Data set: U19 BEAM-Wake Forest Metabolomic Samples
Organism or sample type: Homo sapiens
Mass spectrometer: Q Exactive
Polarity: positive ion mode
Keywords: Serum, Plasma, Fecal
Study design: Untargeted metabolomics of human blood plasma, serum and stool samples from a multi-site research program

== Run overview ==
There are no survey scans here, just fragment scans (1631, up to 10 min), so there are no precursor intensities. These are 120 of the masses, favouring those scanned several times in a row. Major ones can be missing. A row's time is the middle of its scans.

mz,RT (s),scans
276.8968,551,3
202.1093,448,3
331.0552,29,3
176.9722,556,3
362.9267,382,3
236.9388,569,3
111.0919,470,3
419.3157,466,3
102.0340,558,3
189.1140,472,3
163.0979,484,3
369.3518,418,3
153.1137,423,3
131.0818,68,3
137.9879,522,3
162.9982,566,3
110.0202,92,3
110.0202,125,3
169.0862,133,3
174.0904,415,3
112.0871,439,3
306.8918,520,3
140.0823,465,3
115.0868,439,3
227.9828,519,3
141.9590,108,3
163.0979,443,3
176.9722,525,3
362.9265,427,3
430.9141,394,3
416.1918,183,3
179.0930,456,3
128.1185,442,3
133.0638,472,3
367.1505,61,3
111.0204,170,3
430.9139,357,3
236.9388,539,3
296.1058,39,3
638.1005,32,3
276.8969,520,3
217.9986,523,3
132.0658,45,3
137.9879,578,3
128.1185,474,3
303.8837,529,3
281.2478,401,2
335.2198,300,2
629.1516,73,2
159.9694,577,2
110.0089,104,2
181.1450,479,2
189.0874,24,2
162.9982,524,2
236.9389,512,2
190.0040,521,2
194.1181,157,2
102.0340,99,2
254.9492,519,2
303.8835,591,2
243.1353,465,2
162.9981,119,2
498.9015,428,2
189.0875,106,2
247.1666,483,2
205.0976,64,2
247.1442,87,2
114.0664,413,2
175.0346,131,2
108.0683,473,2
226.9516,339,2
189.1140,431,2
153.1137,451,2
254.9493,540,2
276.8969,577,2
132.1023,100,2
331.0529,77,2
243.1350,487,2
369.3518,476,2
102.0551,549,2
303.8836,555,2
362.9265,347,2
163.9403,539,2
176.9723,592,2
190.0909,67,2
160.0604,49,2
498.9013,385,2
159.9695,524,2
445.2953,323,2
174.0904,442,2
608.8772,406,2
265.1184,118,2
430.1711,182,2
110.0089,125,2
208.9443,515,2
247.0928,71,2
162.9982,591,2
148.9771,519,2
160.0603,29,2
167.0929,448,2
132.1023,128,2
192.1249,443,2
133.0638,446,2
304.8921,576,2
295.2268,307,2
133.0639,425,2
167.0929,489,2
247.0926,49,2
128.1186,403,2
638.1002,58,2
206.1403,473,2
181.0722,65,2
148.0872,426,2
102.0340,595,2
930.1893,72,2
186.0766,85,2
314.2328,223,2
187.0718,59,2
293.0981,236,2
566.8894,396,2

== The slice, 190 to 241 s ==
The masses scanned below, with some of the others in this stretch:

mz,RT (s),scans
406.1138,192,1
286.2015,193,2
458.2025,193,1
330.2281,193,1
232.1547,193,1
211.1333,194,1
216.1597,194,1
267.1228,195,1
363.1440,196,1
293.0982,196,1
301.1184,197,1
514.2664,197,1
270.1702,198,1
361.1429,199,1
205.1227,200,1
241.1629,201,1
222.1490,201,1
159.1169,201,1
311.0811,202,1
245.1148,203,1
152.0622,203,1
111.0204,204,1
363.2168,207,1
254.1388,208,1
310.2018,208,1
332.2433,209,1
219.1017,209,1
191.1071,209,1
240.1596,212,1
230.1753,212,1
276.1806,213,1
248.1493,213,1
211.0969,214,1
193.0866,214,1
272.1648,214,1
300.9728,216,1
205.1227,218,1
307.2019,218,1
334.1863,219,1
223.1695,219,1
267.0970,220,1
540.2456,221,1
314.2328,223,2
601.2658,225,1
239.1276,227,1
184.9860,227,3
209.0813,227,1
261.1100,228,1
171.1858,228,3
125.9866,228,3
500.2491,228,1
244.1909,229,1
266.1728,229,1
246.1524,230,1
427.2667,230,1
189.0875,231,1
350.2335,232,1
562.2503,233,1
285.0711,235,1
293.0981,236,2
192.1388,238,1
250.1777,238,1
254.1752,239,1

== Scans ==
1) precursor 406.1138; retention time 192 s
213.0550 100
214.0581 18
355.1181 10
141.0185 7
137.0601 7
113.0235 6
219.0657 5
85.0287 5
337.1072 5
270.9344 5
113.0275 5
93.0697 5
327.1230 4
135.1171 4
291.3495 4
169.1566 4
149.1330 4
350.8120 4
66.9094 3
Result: Ion formula probably C19H20NO9+.
Peaks:
85.0287 C4H5O2+
93.0697 C7H9+
113.0235 C5H5O3+
135.1171 C10H15+
137.0601 C8H9O2+
141.0185 C6H5O4+
213.0550 C13H9O3+
219.0657 C12H11O4+

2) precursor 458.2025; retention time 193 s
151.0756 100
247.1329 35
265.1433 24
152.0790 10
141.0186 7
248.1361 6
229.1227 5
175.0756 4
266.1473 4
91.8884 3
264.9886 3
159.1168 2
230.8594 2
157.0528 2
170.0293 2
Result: C21H32NO10+; most likely C21H28O10 as [M+NH4]+. No structure assigned.
Candidates for C21H28O10 [M+NH4]+, with the chance of each:
gamma-CEHC glucuronide, Cc1c(OC2OC(C(=O)O)C(O)C(O)C2O)cc2c(c1C)OC(C)(CCC(=O)O)CC2 0.45
none of these 0.55
Peaks:
141.0186 C6H5O4+
151.0756 C9H11O2+
175.0756 C11H11O2+
229.1227 C15H17O2+
247.1329 C15H19O3+
265.1433 C15H21O4+

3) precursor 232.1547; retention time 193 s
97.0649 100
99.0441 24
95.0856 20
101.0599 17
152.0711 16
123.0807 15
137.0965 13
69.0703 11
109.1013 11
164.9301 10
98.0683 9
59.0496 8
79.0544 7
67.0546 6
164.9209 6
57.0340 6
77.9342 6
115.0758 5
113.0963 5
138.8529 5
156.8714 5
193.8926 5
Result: C11H22NO4+; most likely C11H18O4 as [M+NH4]+. No structure assigned.
Peaks:
57.0340 C3H5O+
59.0496 C3H7O+
67.0546 C5H7+
69.0703 C5H9+
79.0544 C6H7+
95.0856 C7H11+
97.0649 C6H9O+
99.0441 C5H7O2+
101.0599 C5H9O2+
109.1013 C8H13+
113.0963 C7H13O+
115.0758 C6H11O2+
123.0807 C8H11O+
137.0965 C9H13O+
152.0711 C8H10NO2+

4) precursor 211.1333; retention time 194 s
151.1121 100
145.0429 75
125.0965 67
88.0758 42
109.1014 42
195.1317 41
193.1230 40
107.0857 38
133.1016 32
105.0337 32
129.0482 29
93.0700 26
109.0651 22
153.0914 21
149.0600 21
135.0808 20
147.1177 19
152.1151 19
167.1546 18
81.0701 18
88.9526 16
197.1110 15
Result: C12H19O3+; most likely C12H18O3 as [M+H]+. No structure assigned.
Peaks:
81.0701 C6H9+
93.0700 C7H9+
105.0337 C7H5O+
107.0857 C8H11+
109.0651 C7H9O+
109.1014 C8H13+
125.0965 C8H13O+ (C4H6O2 lost)
133.1016 C10H13+ (C2H6O3 lost)
135.0808 C9H11O+ (C3H8O2 lost)
147.1177 C11H15+ (CH2O2 + H2O lost)
149.0600 C9H9O2+
151.1121 C10H15O+ (C2H4O2 lost)
153.0914 C9H13O2+ (C3H6O lost)
193.1230 C12H17O2+ (H2O lost)

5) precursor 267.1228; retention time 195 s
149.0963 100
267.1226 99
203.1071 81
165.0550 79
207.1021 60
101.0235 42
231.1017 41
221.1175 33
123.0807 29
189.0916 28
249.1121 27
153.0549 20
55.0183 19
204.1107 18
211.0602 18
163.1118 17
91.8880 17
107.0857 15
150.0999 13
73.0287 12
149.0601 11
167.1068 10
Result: Ion formula probably C14H19O5+.
Peaks:
55.0183 C3H3O+
73.0287 C3H5O2+
101.0235 C4H5O3+
107.0857 C8H11+
123.0807 C8H11O+
149.0601 C9H9O2+
149.0963 C10H13O+
153.0549 C8H9O3+
163.1118 C11H15O+
165.0550 C9H9O3+
167.1068 C10H15O2+
189.0916 C12H13O2+ (C2H6O3 lost)
203.1071 C13H15O2+ (CH2O2 + H2O lost)
207.1021 C12H15O3+ (C2H4O2 lost)
211.0602 C10H11O5+ (C4H8 lost)
221.1175 C13H17O3+ (CH2O2 lost)
231.1017 C14H15O3+ (2 H2O lost)
249.1121 C14H17O4+ (H2O lost)
267.1226 C14H19O5+ (precursor)

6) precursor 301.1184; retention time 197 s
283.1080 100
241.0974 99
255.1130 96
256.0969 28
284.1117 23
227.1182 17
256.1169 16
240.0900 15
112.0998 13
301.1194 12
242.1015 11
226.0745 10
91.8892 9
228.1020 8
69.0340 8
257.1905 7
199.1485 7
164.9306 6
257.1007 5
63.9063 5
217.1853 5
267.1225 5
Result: Ion formula C16H17N2O4+; adduct and structure open.
Candidates for C16H16N2O4 [M+H]+, with the chance of each:
C=CC1=C(C)C(=CC2=NC(=O)C(CCC(=O)O)=C2C)NC1=O 0.08
C=CC1=C(C)C(=O)NC1=CC1=C(C)C(=CCC(=O)O)C(=O)N1 (in silico) 0.06
CCc1cc(=O)n(C)c2c1C(=O)C1=C(NC(O)C=C1C)C2=O 0.03
none of these 0.83
Peaks:
69.0340 C4H5O+
226.0745 C13H10N2O2+•
227.1182 C14H15N2O+ (C2H2O3 lost)
228.1020 C14H14NO2+ (C2H3NO2 lost)
240.0900 C14H12N2O2+•
241.0974 C14H13N2O2+ (C2H4O2 lost)
255.1130 C15H15N2O2+ (CH2O2 lost)
256.0969 C15H14NO3+ (CH3NO lost)
283.1080 C16H15N2O3+ (H2O lost)
301.1194 C16H17N2O4+ (precursor)

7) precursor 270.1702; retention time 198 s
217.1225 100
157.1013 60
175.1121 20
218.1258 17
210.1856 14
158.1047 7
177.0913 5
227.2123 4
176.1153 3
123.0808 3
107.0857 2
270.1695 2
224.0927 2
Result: C14H24NO4+; most likely C14H20O4 as [M+NH4]+. No structure assigned.
Peaks:
157.1013 C12H13+
175.1121 C12H15O+
177.0913 C11H13O2+
217.1225 C14H17O2+ (2 H2O + NH3 lost)
270.1695 C14H24NO4+ (precursor)

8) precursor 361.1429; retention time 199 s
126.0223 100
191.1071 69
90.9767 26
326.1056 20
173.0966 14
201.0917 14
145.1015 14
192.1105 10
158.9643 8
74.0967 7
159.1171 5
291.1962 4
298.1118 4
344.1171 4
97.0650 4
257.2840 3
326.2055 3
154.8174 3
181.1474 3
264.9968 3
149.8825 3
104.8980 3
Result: C15H25N2O6S+; most likely C15H21NO6S as [M+NH4]+. No structure assigned.
Peaks:
74.0967 C4H12N+
126.0223 C2H8NO3S+
145.1015 C11H13+
159.1171 C12H15+
173.0966 C12H13O+
191.1071 C12H15O2+
201.0917 C13H13O2+
298.1118 C14H20NO4S+ (CH5NO2 lost)
326.1056 C15H20NO5S+ (H2O + NH3 lost)
344.1171 C15H22NO6S+ (NH3 lost)

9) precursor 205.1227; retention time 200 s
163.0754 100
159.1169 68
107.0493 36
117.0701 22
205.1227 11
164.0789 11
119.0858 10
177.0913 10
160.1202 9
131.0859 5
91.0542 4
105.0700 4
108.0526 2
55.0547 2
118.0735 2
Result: Ion formula C13H17O2+; adduct and structure open.
Peaks:
91.0542 C7H7+
105.0700 C8H9+
107.0493 C7H7O+ (C6H10O lost)
117.0701 C9H9+ (C4H8O2 lost)
119.0858 C9H11+ (C4H6O2 lost)
131.0859 C10H11+ (C3H6O2 lost)
159.1169 C12H15+ (CH2O2 lost)
163.0754 C10H11O2+ (C3H6 lost)
177.0913 C11H13O2+ (C2H4 lost)
205.1227 C13H17O2+ (precursor)

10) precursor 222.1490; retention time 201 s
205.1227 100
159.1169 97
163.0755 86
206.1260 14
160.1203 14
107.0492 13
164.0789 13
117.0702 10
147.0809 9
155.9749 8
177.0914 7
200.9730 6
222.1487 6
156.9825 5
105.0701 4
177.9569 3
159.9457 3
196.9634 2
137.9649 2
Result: Ion formula C13H20NO2+; adduct and structure open. Class: Phenylpropanoic acids.
Peaks:
107.0492 C7H7O+
117.0702 C9H9+
147.0809 C10H11O+ (C3H9NO lost)
159.1169 C12H15+ (CH5NO2 lost)
163.0755 C10H11O2+ (C3H9N lost)
177.0914 C11H13O2+ (C2H7N lost)
205.1227 C13H17O2+ (NH3 lost)
222.1487 C13H20NO2+ (precursor)

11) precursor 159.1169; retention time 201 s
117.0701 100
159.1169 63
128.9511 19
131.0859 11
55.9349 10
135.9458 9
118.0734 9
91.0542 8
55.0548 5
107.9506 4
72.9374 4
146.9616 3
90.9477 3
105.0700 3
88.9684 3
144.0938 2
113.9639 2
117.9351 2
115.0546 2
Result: Ion formula C12H15+; adduct and structure open. Possibly formed in the source.
Peaks:
55.0548 C4H7+
91.0542 C7H7+ (C5H8 lost)
117.0701 C9H9+ (C3H6 lost)
131.0859 C10H11+ (C2H4 lost)
159.1169 C12H15+ (precursor)

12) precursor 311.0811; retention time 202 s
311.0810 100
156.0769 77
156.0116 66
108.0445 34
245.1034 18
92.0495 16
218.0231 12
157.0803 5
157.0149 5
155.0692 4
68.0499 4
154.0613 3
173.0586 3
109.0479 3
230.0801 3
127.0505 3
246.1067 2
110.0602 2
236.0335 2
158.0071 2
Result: Level 2: Sulfadimethoxine | C12H14N4O4S | [M+H]+ | COc1cc(NS(=O)(=O)c2ccc(N)cc2)nc(OC)n1 Could also be Sulfadoxine (COc1ncnc(NS(=O)(=O)c2ccc(N)cc2)c1OC).
Peaks:
92.0495 C6H6N+
108.0445 C6H6NO+
110.0602 C6H8NO+
127.0505 C5H7N2O2+
154.0613 C6H8N3O2+
156.0116 C6H6NO2S+
156.0769 C6H10N3O2+
218.0231 C6H8N3O4S+ (C6H7N lost)
245.1034 C12H13N4O2+ (H2O2S lost)
311.0810 C12H15N4O4S+ (precursor)

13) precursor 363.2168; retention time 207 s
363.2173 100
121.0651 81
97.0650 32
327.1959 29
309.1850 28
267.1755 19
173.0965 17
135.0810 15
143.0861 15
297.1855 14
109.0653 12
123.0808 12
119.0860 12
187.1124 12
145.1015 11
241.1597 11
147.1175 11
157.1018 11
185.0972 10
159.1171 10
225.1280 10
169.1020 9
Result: Level 3: C21H30O5 | [M+H]+ | Hydrocortisone or isomer | CC12CCC(=O)C=C1CCC1C2C(O)CC2(C)C1CCC2(O)C(=O)CO.
Peaks:
97.0650 C6H9O+
109.0653 C7H9O+
119.0860 C9H11+
121.0651 C8H9O+
123.0808 C8H11O+
135.0810 C9H11O+
143.0861 C11H11+
145.1015 C11H13+
147.1175 C11H15+
157.1018 C12H13+
159.1171 C12H15+
169.1020 C13H13+
173.0965 C12H13O+
187.1124 C13H15O+
241.1597 C17H21O+
267.1755 C19H23O+
297.1855 C20H25O2+
309.1850 C21H25O2+ (3 H2O lost)
327.1959 C21H27O3+ (2 H2O lost)
363.2173 C21H31O5+ (precursor)

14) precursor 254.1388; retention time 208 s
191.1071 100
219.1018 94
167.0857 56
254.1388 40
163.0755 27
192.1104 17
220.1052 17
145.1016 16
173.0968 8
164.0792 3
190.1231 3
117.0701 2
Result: [M+NH4]+ of C13H16O4: Ibuprofen carboxy acid, CC(Cc1ccc(C(C)C(=O)O)cc1)C(=O)O. Class: Phenylpropanoic acids.
Candidates for C13H16O4 [M+NH4]+, with the chance of each:
Ibuprofen carboxy acid, CC(Cc1ccc(C(C)C(=O)O)cc1)C(=O)O 0.92
none of these 0.08
Peaks:
145.1016 C11H13+
163.0755 C10H11O2+ (C3H9NO2 lost)
173.0968 C12H13O+
191.1071 C12H15O2+ (CH5NO2 lost)
219.1018 C13H15O3+ (H2O + NH3 lost)
254.1388 C13H20NO4+ (precursor)

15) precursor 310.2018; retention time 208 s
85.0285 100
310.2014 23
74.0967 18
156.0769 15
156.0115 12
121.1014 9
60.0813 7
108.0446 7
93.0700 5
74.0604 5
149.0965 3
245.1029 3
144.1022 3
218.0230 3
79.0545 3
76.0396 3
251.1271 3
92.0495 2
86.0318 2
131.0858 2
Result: acylcarnitine; CAR 10:3; C17H27NO4; [M+H]+. Double-bond position and branching are not determined.
Peaks:
60.0813 C3H10N+
74.0604 C3H8NO+
74.0967 C4H12N+
85.0285 C4H5O2+
93.0700 C7H9+
108.0446 C6H6NO+
121.1014 C9H13+
310.2014 C17H28NO4+ (precursor)

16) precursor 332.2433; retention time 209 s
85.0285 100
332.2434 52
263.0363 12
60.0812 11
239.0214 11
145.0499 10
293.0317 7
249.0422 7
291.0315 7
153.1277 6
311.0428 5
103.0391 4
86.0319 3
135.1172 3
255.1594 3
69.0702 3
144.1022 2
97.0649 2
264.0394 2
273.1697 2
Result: CAR 10:0;O, C17H33NO5, [M+H]+; acylcarnitine by its class-specific fragments.
Peaks:
60.0812 C3H10N+
85.0285 C4H5O2+
103.0391 C4H7O3+
145.0499 C6H9O4+
153.1277 C10H17O+
332.2434 C17H34NO5+ (precursor)

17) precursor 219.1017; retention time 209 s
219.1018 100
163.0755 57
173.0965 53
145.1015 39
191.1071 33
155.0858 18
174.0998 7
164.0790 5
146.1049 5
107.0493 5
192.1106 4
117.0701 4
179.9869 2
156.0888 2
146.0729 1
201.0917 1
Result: Comes out with scan 14, and the two masses fit one molecule, C13H16O4, as [M+NH4]+ there and [M+H-H2O]+ here. The ion is then C13H15O3+.
Peaks:
107.0493 C7H7O+
117.0701 C9H9+
145.1015 C11H13+ (C2H2O3 lost)
155.0858 C12H11+ (CH2O2 + H2O lost)
163.0755 C10H11O2+ (C3H4O lost)
173.0965 C12H13O+ (CH2O2 lost)
191.1071 C12H15O2+ (CO lost)
219.1018 C13H15O3+ (precursor)

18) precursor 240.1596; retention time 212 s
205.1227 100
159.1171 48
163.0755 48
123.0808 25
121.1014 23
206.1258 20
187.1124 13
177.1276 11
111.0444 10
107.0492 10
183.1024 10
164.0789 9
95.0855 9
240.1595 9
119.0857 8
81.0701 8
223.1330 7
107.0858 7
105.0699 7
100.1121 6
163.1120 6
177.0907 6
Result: Ion formula C13H22NO3+; adduct and structure open.
Peaks:
81.0701 C6H9+
95.0855 C7H11+
105.0699 C8H9+
107.0492 C7H7O+
107.0858 C8H11+
111.0444 C6H7O2+
119.0857 C9H11+
121.1014 C9H13+
123.0808 C8H11O+
159.1171 C12H15+
163.0755 C10H11O2+
163.1120 C11H15O+ (C2H7NO2 lost)
177.0907 C11H13O2+
177.1276 C12H17O+ (CH5NO2 lost)
183.1024 C10H15O3+ (C3H7N lost)
187.1124 C13H15O+ (2 H2O + NH3 lost)
205.1227 C13H17O2+ (H2O + NH3 lost)
223.1330 C13H19O3+ (NH3 lost)
240.1595 C13H22NO3+ (precursor)

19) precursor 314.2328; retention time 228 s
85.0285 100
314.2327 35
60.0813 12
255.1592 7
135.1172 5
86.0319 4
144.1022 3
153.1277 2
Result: Lipid CAR 10:1 (C17H32NO4, [M]+), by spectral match.
Peaks:
60.0813 C3H10N+
85.0285 C4H5O2+
135.1172 C10H15+
153.1277 C10H17O+
255.1592 C14H23O4+ (C3H9N lost)
314.2327 C17H32NO4+ (precursor)

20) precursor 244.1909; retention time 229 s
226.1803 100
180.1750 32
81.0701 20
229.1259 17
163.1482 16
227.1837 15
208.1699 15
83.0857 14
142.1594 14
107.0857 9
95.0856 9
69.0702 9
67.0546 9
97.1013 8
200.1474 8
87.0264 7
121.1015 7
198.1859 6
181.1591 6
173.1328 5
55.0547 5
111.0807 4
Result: C13H26NO3+; most likely C13H25NO3 as [M+H]+. No structure assigned.
Candidates for C13H25NO3 [M+H]+, with the chance of each:
13-amino-13-oxotridecanoic acid, NC(=O)CCCCCCCCCCCC(=O)O (in silico) 0.21
none of these 0.79
Peaks:
55.0547 C4H7+
67.0546 C5H7+
69.0702 C5H9+
81.0701 C6H9+
83.0857 C6H11+
95.0856 C7H11+
97.1013 C7H13+
107.0857 C8H11+
111.0807 C7H11O+
121.1015 C9H13+
142.1594 C9H20N+
163.1482 C12H19+
173.1328 C13H17+
180.1750 C12H22N+ (CH2O2 + H2O lost)
181.1591 C12H21O+ (CH5NO2 lost)
198.1859 C12H24NO+ (CH2O2 lost)
208.1699 C13H22NO+ (2 H2O lost)
226.1803 C13H24NO2+ (H2O lost)

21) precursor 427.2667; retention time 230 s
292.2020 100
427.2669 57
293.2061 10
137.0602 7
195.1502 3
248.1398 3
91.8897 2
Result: C21H40NaO7+; most likely C21H40O7 as [M+Na]+. No structure assigned. This ion alone may not settle the call.
Peaks:
137.0602 C8H9O2+
427.2669 C21H40NaO7+ (precursor)

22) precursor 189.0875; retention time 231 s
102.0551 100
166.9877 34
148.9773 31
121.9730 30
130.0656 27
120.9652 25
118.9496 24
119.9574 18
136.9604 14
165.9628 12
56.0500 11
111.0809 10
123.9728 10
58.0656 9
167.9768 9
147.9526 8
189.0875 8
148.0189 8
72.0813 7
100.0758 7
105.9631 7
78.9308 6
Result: Ion formula probably C7H13N2O4+. Possibly formed in the source. Much of the strong signal is not assigned to this ion.

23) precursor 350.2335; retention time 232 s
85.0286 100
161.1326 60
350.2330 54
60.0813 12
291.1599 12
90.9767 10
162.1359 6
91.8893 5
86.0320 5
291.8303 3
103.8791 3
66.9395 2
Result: C20H32NO4+; most likely C20H31NO4 as [M+H]+. No structure assigned.
Candidates for C20H31NO4 [M+H]+, with the chance of each:
CC(C)Cc1ccc(C(C)C(=O)OC(CC(=O)[O-])C[N+](C)(C)C)cc1 (in silico) 0.15
none of these 0.85
Peaks:
60.0813 C3H10N+
85.0286 C4H5O2+
161.1326 C12H17+
291.1599 C17H23O4+ (C3H9N lost)
350.2330 C20H32NO4+ (precursor)

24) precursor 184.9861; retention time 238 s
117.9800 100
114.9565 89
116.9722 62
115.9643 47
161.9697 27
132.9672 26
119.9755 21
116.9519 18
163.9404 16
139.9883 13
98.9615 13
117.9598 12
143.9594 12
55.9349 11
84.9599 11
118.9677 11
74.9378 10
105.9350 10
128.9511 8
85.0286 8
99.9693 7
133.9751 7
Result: Reads as inorganic or metal-containing ion. A better scan would help confirm this.

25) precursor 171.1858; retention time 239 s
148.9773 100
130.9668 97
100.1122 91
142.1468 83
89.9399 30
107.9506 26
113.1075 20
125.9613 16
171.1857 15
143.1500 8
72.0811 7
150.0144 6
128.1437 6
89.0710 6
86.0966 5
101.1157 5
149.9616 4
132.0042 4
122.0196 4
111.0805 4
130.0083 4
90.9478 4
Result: Ion formula C10H23N2+; adduct and structure open. A better scan would help confirm this. Much of the strong signal is not assigned to this ion.

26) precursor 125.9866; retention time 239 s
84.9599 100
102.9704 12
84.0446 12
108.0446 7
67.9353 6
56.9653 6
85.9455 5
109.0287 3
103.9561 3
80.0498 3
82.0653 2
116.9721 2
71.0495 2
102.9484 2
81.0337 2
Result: Likely calcium adduct ion: CaC3H4NO2+.

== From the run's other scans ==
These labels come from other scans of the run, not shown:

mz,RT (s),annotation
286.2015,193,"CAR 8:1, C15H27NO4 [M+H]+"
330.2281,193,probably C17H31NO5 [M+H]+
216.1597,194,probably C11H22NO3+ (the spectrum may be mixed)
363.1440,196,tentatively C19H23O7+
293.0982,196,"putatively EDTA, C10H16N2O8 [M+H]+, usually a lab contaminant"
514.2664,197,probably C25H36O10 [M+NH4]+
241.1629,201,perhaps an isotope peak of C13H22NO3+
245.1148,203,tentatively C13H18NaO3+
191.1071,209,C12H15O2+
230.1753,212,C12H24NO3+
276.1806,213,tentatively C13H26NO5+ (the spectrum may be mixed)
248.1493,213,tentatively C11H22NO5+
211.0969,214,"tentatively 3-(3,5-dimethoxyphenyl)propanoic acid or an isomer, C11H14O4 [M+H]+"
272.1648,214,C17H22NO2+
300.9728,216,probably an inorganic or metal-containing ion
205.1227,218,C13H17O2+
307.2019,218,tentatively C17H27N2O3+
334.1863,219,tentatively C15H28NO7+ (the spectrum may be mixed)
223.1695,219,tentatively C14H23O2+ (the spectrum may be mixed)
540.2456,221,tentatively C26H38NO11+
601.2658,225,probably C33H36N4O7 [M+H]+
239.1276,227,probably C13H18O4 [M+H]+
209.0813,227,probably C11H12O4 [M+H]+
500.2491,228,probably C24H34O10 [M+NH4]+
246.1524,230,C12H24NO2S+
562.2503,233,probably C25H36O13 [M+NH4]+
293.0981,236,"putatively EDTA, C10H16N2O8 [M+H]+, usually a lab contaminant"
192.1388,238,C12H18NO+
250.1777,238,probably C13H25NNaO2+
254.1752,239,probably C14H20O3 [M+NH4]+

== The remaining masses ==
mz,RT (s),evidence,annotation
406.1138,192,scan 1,tentatively C19H20NO9+
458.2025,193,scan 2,probably C21H28O10 [M+NH4]+
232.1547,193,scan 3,probably C11H18O4 [M+NH4]+
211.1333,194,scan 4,probably C12H18O3 [M+H]+
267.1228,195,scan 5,tentatively C14H19O5+
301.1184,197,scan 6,C16H17N2O4+
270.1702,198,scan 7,probably C14H20O4 [M+NH4]+
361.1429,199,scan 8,probably C15H21NO6S [M+NH4]+
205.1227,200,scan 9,C13H17O2+
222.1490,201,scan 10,C13H20NO2+
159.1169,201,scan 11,probably C12H15+
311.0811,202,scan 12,"putatively Sulfadimethoxine or an isomer, C12H14N4O4S [M+H]+, often an added standard"
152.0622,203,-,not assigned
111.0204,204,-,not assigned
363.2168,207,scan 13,"tentatively Hydrocortisone or an isomer, C21H30O5 [M+H]+"
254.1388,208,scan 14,"Ibuprofen carboxy acid, C13H16O4 [M+NH4]+"
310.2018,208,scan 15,"CAR 10:3, C17H27NO4 [M+H]+"
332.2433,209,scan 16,"CAR 10:0;O, C17H33NO5 [M+H]+"
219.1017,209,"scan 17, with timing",probably [M+H-H2O]+ of the molecule that gives 254.1388 (Ibuprofen carboxy acid)
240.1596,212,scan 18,C13H22NO3+
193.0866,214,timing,"probably [M+H-H2O]+ of the molecule that gives 211.0969 (tentatively 3-(3,5-dimethoxyphenyl)propanoic acid or an isomer)"
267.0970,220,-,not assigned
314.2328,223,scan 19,"putatively CAR 10:1, C17H32NO4 [M]+"
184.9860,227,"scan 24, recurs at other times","probably an inorganic or metal-containing ion (perhaps background, or a peak's tail)"
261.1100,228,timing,probably [M+Na]+ of the molecule that gives 239.1276 (C13H18O4)
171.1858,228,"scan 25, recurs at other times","probably C10H23N2+ (the spectrum may be mixed) (perhaps background, or a peak's tail)"
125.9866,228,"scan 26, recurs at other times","probably a calcium adduct ion (perhaps background, or a peak's tail)"
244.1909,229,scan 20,probably C13H25NO3 [M+H]+
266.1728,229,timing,probably [M+Na]+ of the molecule that gives 244.1909 (C13H25NO3)
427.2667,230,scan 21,probably C21H40O7 [M+Na]+
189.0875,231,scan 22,tentatively C7H13N2O4+ (the spectrum may be mixed)
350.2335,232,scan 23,probably C20H31NO4 [M+H]+
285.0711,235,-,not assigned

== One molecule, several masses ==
- At 208 s, 2 masses probably come from one molecule, Ibuprofen carboxy acid (C13H16O4): 254.1388 [M+NH4]+ and 219.1017 [M+H-H2O]+.
- At 214 s, 2 masses probably come from one molecule, tentatively 3-(3,5-dimethoxyphenyl)propanoic acid or an isomer (C11H14O4): 211.0969 [M+H]+ and 193.0866 [M+H-H2O]+.
- At 227 s, 2 masses probably come from one molecule, C13H18O4: 239.1276 [M+H]+ and 261.1100 [M+Na]+.
- At 229 s, 2 masses probably come from one molecule, C13H25NO3: 244.1909 [M+H]+ and 266.1728 [M+Na]+.